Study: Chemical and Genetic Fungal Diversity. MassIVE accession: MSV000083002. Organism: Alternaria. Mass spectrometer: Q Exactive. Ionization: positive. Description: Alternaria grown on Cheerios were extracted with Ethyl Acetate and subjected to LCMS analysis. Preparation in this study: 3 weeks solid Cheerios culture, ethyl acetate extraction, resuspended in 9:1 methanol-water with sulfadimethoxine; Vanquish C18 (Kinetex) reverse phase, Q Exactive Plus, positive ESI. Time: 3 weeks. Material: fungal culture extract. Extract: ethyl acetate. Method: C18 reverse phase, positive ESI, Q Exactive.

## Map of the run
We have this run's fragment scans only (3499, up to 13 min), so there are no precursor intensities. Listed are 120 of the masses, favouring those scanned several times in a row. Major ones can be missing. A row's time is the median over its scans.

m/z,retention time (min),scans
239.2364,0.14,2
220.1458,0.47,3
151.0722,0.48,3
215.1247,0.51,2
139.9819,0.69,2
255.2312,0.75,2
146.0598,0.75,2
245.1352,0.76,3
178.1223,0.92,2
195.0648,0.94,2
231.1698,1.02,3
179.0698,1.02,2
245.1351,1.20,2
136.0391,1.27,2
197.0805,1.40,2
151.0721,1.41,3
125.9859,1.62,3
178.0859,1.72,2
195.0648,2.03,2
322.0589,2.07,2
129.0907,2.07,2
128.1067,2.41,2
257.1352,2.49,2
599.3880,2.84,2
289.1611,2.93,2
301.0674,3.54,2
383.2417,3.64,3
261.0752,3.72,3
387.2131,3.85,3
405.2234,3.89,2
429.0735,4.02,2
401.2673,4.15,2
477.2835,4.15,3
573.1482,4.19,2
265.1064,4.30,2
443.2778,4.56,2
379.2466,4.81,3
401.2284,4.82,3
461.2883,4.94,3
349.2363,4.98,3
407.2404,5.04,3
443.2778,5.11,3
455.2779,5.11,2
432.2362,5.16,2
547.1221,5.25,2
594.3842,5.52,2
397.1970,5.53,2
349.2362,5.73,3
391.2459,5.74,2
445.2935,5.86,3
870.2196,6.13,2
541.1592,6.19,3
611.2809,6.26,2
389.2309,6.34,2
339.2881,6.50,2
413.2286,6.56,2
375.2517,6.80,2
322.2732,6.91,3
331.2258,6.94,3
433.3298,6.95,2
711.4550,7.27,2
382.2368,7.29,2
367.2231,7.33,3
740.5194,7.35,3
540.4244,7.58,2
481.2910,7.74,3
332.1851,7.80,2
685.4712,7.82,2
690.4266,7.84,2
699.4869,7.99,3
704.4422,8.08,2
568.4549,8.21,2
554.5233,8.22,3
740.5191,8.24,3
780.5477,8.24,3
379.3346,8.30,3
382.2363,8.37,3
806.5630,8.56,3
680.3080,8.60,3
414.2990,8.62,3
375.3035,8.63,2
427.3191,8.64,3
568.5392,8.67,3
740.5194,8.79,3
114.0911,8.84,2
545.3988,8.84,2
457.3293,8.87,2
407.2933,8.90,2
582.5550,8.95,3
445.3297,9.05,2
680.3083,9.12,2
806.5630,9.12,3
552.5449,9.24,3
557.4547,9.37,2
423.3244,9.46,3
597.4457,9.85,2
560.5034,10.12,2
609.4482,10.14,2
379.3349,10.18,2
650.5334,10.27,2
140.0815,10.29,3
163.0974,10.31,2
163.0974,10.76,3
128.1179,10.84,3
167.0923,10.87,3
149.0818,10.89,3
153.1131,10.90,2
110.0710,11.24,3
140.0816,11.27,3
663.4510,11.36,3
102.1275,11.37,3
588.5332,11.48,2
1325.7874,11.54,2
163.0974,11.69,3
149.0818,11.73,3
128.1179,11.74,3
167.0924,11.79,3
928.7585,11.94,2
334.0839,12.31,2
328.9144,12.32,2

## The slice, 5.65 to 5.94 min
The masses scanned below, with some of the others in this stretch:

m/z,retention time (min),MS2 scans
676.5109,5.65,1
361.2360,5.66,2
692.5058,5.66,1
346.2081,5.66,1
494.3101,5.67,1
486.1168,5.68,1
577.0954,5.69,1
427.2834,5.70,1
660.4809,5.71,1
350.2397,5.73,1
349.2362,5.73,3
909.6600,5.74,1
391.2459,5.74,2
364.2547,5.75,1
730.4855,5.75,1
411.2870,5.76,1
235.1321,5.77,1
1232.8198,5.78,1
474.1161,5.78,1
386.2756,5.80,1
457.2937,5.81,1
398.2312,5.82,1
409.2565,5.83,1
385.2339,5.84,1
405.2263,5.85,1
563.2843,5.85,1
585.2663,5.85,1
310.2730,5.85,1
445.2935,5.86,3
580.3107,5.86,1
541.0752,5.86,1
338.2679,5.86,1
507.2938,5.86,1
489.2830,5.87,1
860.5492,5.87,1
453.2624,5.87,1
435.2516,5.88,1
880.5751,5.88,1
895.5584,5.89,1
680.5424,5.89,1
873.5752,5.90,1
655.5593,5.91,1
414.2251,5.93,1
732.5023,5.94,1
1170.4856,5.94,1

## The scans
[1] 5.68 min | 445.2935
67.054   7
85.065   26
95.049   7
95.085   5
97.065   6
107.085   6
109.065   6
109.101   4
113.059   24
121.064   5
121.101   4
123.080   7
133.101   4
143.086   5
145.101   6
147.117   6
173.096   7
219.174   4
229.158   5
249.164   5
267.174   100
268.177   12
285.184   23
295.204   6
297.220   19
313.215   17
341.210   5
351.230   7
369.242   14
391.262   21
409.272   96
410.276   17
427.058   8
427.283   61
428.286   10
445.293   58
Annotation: Composition C27H41O5+; not identified further.
Fragment ions:
67.054 C5H7+
85.065 C5H9O+
95.049 C6H7O+
95.085 C7H11+
97.065 C6H9O+
107.085 C8H11+
109.065 C7H9O+
109.101 C8H13+
113.059 C6H9O2+
121.064 C8H9O+
123.080 C8H11O+
133.101 C10H13+
143.086 C11H11+
145.101 C11H13+
147.117 C11H15+
173.096 C12H13O+
219.174 C15H23O+
229.158 C16H21O+
267.174 C19H23O+
285.184 C19H25O2+
295.204 C21H27O+
297.220 C21H29O+
313.215 C21H29O2+
341.210 C22H29O3+
351.230 C24H31O2+
369.242 C24H33O3+
391.262 C27H35O2+
409.272 C27H37O3+
427.283 C27H39O4+
445.293 C27H41O5+ (precursor)

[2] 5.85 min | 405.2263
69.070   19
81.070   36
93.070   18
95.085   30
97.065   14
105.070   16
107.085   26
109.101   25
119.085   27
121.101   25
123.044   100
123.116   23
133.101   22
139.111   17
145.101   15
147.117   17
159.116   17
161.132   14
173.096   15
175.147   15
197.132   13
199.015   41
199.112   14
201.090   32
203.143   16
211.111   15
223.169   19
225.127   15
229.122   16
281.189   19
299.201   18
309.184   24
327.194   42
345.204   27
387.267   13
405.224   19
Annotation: Likely formula C23H32O6 ([M+H]+, ion C23H33O6+). Class: Prenol lipids.
Fragment ions:
69.070 C5H9+
81.070 C6H9+
93.070 C7H9+
95.085 C7H11+
97.065 C6H9O+
105.070 C8H9+
107.085 C8H11+
109.101 C8H13+
119.085 C9H11+
123.044 C7H7O2+
123.116 C9H15+
133.101 C10H13+
139.111 C9H15O+
145.101 C11H13+
147.117 C11H15+
159.116 C12H15+
161.132 C12H17+
173.096 C12H13O+
175.147 C13H19+
197.132 C15H17+
199.112 C14H15O+
201.090 C13H13O2+
203.143 C14H19O+
211.111 C15H15O+
223.169 C14H23O2+
225.127 C16H17O+
229.122 C15H17O2+
281.189 C20H25O+
309.184 C21H25O2+
327.194 C21H27O3+
345.204 C21H29O4+
405.224 C23H33O6+ (precursor)

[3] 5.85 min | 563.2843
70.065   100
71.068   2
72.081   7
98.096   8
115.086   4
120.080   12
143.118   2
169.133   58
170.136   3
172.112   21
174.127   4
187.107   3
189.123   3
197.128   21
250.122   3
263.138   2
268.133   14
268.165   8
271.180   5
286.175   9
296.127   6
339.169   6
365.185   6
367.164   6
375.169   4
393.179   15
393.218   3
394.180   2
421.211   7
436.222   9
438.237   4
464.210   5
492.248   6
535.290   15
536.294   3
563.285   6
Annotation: Likely formula C31H38N4O6 ([M+H]+, ion C31H39N4O6+). Class: Peptidomimetics.
Candidates for C31H38N4O6 [M+H]+, with the chance of each:
0.19 CC1NC(=O)C(C(C)C)NC(=O)C2CCCN2C(=O)C(Cc2ccccc2)NC(=O)C(Cc2ccccc2)OC1=O (in silico)
0.81 not listed
Fragment ions:
70.065 C4H8N+
72.081 C4H10N+
98.096 C6H12N+
120.080 C8H10N+
169.133 C9H17N2O+
172.112 C12H14N+
197.128 C10H17N2O2+
268.133 C17H18NO2+
268.165 C13H22N3O3+
271.180 C17H23N2O+
286.175 C13H24N3O4+
296.127 C18H18NO3+
339.169 C20H23N2O3+
365.185 C22H25N2O3+
367.164 C21H23N2O4+
393.179 C23H25N2O4+
421.211 C25H29N2O4+
436.222 C25H30N3O4+
492.248 C28H34N3O5+
535.290 C30H39N4O5+
563.285 C31H39N4O6+ (precursor)

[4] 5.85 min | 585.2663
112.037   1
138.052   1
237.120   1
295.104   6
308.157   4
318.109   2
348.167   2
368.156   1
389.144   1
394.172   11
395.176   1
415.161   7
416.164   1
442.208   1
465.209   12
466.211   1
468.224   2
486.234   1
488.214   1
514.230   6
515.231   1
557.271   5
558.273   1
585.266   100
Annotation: Elutes with scan 3, and the two masses fit one molecule, C31H38N4O6, as [M+H]+ there and [M+Na]+ here. That would make the ion C31H38N4NaO6+.
Candidates for C31H38N4O6 [M+Na]+, with the chance of each:
0.12 CC1NC(=O)C(C(C)C)NC(=O)C2CCCN2C(=O)C(Cc2ccccc2)NC(=O)C(Cc2ccccc2)OC1=O (in silico)
0.88 not listed
Fragment ions:
112.037 C3H7NNaO2+
138.052 C5H9NNaO2+
237.120 C10H18N2NaO3+
295.104 C15H16N2NaO3+
308.157 C13H23N3NaO4+
348.167 C19H23N3NaO2+
368.156 C18H23N3NaO4+
389.144 C18H21N4O6+
394.172 C20H25N3NaO4+
442.208 C25H29N3NaO3+
465.209 C23H30N4NaO5+
468.224 C27H31N3NaO3+
486.234 C27H33N3NaO4+
488.214 C26H31N3NaO5+
514.230 C28H33N3NaO5+
557.271 C30H38N4NaO5+
585.266 C31H38N4NaO6+ (precursor)

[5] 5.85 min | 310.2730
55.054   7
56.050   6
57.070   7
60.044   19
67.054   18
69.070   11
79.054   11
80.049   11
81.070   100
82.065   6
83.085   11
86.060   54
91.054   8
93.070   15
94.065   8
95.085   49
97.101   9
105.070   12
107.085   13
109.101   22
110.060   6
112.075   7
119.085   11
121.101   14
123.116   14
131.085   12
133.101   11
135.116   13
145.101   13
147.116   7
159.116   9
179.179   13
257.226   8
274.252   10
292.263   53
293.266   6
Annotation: Composition C19H36NO2+; not identified further.
Fragment ions:
55.054 C4H7+
56.050 C3H6N+
57.070 C4H9+
60.044 C2H6NO+
67.054 C5H7+
69.070 C5H9+
79.054 C6H7+
80.049 C5H6N+
81.070 C6H9+
82.065 C5H8N+
83.085 C6H11+
86.060 C4H8NO+
91.054 C7H7+
93.070 C7H9+
94.065 C6H8N+
95.085 C7H11+
97.101 C7H13+
105.070 C8H9+
107.085 C8H11+
109.101 C8H13+
110.060 C6H8NO+
112.075 C6H10NO+
119.085 C9H11+
123.116 C9H15+
131.085 C10H11+
133.101 C10H13+
135.116 C10H15+
145.101 C11H13+
147.116 C11H15+
159.116 C12H15+
179.179 C13H23+
257.226 C19H29+
274.252 C19H32N+
292.263 C19H34NO+

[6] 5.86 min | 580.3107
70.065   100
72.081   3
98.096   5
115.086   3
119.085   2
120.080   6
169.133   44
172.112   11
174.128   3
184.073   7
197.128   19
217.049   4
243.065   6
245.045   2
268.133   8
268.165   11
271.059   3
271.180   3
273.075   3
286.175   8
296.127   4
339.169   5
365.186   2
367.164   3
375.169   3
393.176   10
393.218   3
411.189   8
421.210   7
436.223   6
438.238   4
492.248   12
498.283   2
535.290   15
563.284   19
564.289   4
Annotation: Elutes with scan 3, and together they fit one molecule, C31H38N4O6, as [M+H]+ there and [M+NH4]+ here. So this ion is probably C31H42N5O6+.
Candidates for C31H38N4O6 [M+NH4]+, with the chance of each:
0.18 CC1NC(=O)C(C(C)C)NC(=O)C2CCCN2C(=O)C(Cc2ccccc2)NC(=O)C(Cc2ccccc2)OC1=O (in silico)
0.82 not listed
Fragment ions:
70.065 C4H8N+
98.096 C6H12N+
120.080 C8H10N+
169.133 C9H17N2O+
172.112 C12H14N+
197.128 C10H17N2O2+
217.049 C12H9O4+
243.065 C14H11O4+
268.133 C17H18NO2+
268.165 C13H22N3O3+
286.175 C13H24N3O4+
296.127 C18H18NO3+
339.169 C20H23N2O3+
393.176 C18H25N4O6+
411.189 C23H27N2O5+
421.210 C25H29N2O4+
436.223 C25H30N3O4+
438.238 C25H32N3O4+
492.248 C28H34N3O5+
535.290 C30H39N4O5+
563.284 C31H39N4O6+

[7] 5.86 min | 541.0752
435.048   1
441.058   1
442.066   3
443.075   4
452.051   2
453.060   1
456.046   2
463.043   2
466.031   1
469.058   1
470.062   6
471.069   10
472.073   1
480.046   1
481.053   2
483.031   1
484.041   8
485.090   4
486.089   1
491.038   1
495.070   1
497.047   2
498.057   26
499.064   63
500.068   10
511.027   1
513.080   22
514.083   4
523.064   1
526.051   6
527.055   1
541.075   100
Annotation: Likely formula C29H16O11 ([M+H]+, ion C29H17O11+).
Fragment ions:
443.075 C25H15O8+
471.069 C26H15O9+
498.057 C27H14O10+•
499.064 C27H15O10+
513.080 C28H17O10+
541.075 C29H17O11+ (precursor)

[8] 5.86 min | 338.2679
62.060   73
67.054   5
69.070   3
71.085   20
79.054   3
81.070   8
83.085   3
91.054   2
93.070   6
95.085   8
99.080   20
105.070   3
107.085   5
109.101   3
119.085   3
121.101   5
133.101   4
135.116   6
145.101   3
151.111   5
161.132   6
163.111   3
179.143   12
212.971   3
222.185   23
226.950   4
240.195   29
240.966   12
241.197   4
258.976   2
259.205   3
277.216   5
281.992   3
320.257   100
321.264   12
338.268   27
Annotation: Likely the lipid NAE 18:3;O (C20H35NO3, [M+H]+).
Fragment ions:
62.060 C2H8NO+
67.054 C5H7+
71.085 C5H11+
81.070 C6H9+
93.070 C7H9+
95.085 C7H11+
99.080 C6H11O+
107.085 C8H11+
135.116 C10H15+
151.111 C10H15O+
161.132 C12H17+
179.143 C12H19O+
222.185 C14H24NO+
240.195 C14H26NO2+
277.216 C18H29O2+
320.257 C20H34NO2+
338.268 C20H36NO3+ (precursor)

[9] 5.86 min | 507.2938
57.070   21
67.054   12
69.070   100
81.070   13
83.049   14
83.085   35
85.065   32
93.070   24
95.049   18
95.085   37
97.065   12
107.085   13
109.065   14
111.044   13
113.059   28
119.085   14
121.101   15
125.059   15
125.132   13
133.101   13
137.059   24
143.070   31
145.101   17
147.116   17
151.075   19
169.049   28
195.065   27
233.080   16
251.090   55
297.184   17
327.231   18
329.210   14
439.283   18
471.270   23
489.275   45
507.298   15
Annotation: Likely formula C28H42O8 ([M+H]+, ion C28H43O8+).
Fragment ions:
57.070 C4H9+
67.054 C5H7+
69.070 C5H9+
81.070 C6H9+
83.049 C5H7O+
83.085 C6H11+
85.065 C5H9O+
93.070 C7H9+
95.049 C6H7O+
95.085 C7H11+
97.065 C6H9O+
107.085 C8H11+
109.065 C7H9O+
111.044 C6H7O2+
113.059 C6H9O2+
119.085 C9H11+
125.059 C7H9O2+
125.132 C9H17+
133.101 C10H13+
137.059 C8H9O2+
143.070 C7H11O3+
145.101 C11H13+
147.116 C11H15+
151.075 C9H11O2+
169.049 C8H9O4+
195.065 C10H11O4+
233.080 C13H13O4+
251.090 C13H15O5+
297.184 C20H25O2+
327.231 C22H31O2+
329.210 C21H29O3+
507.298 C28H43O8+ (precursor)

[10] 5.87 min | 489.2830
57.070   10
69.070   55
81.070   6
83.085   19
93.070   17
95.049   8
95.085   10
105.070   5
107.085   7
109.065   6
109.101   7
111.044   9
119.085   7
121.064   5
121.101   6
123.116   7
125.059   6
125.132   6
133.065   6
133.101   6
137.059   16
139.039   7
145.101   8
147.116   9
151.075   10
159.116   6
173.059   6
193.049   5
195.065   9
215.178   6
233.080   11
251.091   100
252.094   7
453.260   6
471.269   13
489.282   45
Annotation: Appears at about the same time as scan 9, and together they fit one molecule, C28H42O8, as [M+H]+ there and [M+H-H2O]+ here. So this ion is probably C28H41O7+.
Fragment ions:
57.070 C4H9+
69.070 C5H9+
81.070 C6H9+
83.085 C6H11+
93.070 C7H9+
95.049 C6H7O+
95.085 C7H11+
105.070 C8H9+
107.085 C8H11+
109.065 C7H9O+
109.101 C8H13+
111.044 C6H7O2+
119.085 C9H11+
121.064 C8H9O+
123.116 C9H15+
125.059 C7H9O2+
125.132 C9H17+
133.065 C9H9O+
133.101 C10H13+
137.059 C8H9O2+
139.039 C7H7O3+
145.101 C11H13+
147.116 C11H15+
151.075 C9H11O2+
159.116 C12H15+
173.059 C11H9O2+
193.049 C10H9O4+
195.065 C10H11O4+
215.178 C16H23+
233.080 C13H13O4+
251.091 C13H15O5+
489.282 C28H41O7+ (precursor)

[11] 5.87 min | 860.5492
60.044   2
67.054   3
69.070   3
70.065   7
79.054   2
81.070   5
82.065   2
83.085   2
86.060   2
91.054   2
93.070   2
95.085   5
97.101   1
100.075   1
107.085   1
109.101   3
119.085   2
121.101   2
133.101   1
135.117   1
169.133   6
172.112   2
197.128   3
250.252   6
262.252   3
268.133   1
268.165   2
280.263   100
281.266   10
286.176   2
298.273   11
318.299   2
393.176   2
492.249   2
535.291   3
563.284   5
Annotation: Small ions: 169.133 C9H17N2O+, 95.085 C7H11+, 70.065 C4H8N+. Formula: undetermined. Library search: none.

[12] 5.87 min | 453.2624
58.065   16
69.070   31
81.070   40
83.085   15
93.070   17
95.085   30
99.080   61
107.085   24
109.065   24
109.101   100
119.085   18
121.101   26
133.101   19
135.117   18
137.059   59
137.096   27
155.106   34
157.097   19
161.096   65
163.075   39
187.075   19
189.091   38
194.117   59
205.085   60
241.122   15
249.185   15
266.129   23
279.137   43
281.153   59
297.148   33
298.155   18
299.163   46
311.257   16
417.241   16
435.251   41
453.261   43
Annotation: Composition C28H37O5+; not identified further.
Fragment ions:
69.070 C5H9+
81.070 C6H9+
83.085 C6H11+
93.070 C7H9+
95.085 C7H11+
99.080 C6H11O+
107.085 C8H11+
109.065 C7H9O+
109.101 C8H13+
119.085 C9H11+
133.101 C10H13+
135.117 C10H15+
137.059 C8H9O2+
137.096 C9H13O+
155.106 C9H15O2+
161.096 C11H13O+
163.075 C10H11O2+
187.075 C12H11O2+
189.091 C12H13O2+
205.085 C12H13O3+
241.122 C16H17O2+
249.185 C16H25O2+
266.129 C18H18O2+•
279.137 C19H19O2+
281.153 C19H21O2+
297.148 C19H21O3+
298.155 C19H22O3+•
299.163 C19H23O3+
417.241 C28H33O3+
435.251 C28H35O4+
453.261 C28H37O5+ (precursor)

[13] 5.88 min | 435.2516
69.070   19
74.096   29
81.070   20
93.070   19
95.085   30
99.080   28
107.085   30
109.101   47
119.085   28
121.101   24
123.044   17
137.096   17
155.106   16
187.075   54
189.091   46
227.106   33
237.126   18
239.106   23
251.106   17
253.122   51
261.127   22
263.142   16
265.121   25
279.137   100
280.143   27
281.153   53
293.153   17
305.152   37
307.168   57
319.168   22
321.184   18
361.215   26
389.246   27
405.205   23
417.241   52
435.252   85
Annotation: Precursor ion composition C28H35O4+; no structure assigned.
Fragment ions:
69.070 C5H9+
81.070 C6H9+
93.070 C7H9+
95.085 C7H11+
99.080 C6H11O+
107.085 C8H11+
109.101 C8H13+
119.085 C9H11+
123.044 C7H7O2+
137.096 C9H13O+
155.106 C9H15O2+
187.075 C12H11O2+
189.091 C12H13O2+
227.106 C15H15O2+
237.126 C17H17O+
239.106 C16H15O2+
251.106 C17H15O2+
253.122 C17H17O2+
261.127 C19H17O+
263.142 C19H19O+
265.121 C18H17O2+
279.137 C19H19O2+
281.153 C19H21O2+
293.153 C20H21O2+
305.152 C21H21O2+
307.168 C21H23O2+
319.168 C22H23O2+
321.184 C22H25O2+
361.215 C25H29O2+
389.246 C27H33O2+
405.205 C26H29O4+
417.241 C28H33O3+
435.252 C28H35O4+ (precursor)

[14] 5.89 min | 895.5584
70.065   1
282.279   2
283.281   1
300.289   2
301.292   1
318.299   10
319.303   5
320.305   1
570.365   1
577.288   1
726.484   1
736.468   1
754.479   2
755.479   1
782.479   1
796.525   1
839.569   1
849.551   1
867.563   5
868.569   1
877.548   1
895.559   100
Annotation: Precursor loses CO to 867.563. Small ions: 70.065 C4H8N+. Formula: undetermined. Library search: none.

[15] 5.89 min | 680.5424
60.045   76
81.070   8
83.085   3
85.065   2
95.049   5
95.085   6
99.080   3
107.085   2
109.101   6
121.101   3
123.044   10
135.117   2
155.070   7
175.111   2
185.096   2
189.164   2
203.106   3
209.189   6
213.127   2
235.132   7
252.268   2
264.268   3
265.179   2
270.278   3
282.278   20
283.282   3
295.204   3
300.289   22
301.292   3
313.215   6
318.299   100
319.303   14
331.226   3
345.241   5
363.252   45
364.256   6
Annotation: Small ions: 155.070 C8H11O3+, 123.044 C7H7O2+, 109.101 C8H13+, 95.085 C7H11+, 81.070 C6H9+, 60.045 C2H6NO+. Tentative formulas, best first: C40H74NO7+ 0.33. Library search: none.

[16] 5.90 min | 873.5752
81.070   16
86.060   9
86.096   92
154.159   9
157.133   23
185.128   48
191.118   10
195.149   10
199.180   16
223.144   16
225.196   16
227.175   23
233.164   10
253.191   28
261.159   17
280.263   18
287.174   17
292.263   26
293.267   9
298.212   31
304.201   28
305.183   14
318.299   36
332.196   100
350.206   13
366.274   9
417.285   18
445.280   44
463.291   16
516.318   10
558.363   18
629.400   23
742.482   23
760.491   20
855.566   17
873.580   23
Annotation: Precursor loses H2O to 855.566. Small ions: 157.133 C8H17N2O+, 154.159 C10H20N+, 86.096 C5H12N+, 86.060 C4H8NO+, 81.070 C6H9+. Often a marker: 86.096 (leucine or isoleucine immonium); isomers are possible. Formula: undetermined. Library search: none.

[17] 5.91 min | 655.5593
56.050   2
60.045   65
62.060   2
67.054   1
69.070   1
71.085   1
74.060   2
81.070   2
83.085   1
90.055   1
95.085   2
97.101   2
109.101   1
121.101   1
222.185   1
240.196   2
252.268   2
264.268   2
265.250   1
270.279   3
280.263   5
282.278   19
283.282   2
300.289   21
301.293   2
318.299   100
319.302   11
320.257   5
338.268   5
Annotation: Ion formula probably C38H75N2O6+.
Fragment ions:
60.045 C2H6NO+
280.263 C18H34NO+
282.278 C18H36NO+
300.289 C18H38NO2+
318.299 C18H40NO3+
320.257 C20H34NO2+
338.268 C20H36NO3+

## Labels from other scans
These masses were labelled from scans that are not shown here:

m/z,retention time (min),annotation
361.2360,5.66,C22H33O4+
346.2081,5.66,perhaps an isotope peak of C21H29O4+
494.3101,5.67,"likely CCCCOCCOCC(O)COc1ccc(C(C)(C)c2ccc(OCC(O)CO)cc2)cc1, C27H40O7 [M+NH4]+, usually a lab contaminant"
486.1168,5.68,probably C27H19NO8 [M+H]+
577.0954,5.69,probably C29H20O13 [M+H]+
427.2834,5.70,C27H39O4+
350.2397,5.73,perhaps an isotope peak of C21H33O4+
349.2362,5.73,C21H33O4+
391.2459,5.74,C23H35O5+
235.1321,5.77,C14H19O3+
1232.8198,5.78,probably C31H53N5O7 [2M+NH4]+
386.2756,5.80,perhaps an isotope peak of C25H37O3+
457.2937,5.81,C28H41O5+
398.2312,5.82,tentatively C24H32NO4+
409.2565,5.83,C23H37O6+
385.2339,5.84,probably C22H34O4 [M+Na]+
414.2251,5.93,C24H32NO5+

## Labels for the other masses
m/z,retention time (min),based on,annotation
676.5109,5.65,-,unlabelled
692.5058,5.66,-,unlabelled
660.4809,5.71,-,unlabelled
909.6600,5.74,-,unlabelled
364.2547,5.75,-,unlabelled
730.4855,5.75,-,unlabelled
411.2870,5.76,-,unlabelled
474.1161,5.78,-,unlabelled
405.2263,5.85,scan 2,probably C23H32O6 [M+H]+
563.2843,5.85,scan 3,probably C31H38N4O6 [M+H]+
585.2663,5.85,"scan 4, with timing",probably [M+Na]+ of the molecule that gives 563.2843 (C31H38N4O6)
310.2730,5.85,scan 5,C19H36NO2+
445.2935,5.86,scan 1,C27H41O5+
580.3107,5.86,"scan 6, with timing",probably [M+NH4]+ of the molecule that gives 563.2843 (C31H38N4O6)
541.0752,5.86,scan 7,probably C29H16O11 [M+H]+
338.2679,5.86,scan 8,"likely NAE 18:3;O, C20H35NO3 [M+H]+"
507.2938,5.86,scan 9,probably C28H42O8 [M+H]+
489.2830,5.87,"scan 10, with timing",probably [M+H-H2O]+ of the molecule that gives 507.2938 (C28H42O8)
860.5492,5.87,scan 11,unlabelled
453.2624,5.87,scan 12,C28H37O5+
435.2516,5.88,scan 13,C28H35O4+
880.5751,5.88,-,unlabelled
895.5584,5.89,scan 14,unlabelled
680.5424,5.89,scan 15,unlabelled
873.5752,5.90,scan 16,unlabelled
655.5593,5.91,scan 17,tentatively C38H75N2O6+
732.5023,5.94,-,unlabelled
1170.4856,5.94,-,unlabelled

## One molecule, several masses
- At 5.85 min, 3 masses probably come from one molecule, C31H38N4O6: 563.2843 [M+H]+, 585.2663 [M+Na]+ and 580.3107 [M+NH4]+.
- At 5.86 min, 2 masses probably come from one molecule, C28H42O8: 507.2938 [M+H]+ and 489.2830 [M+H-H2O]+.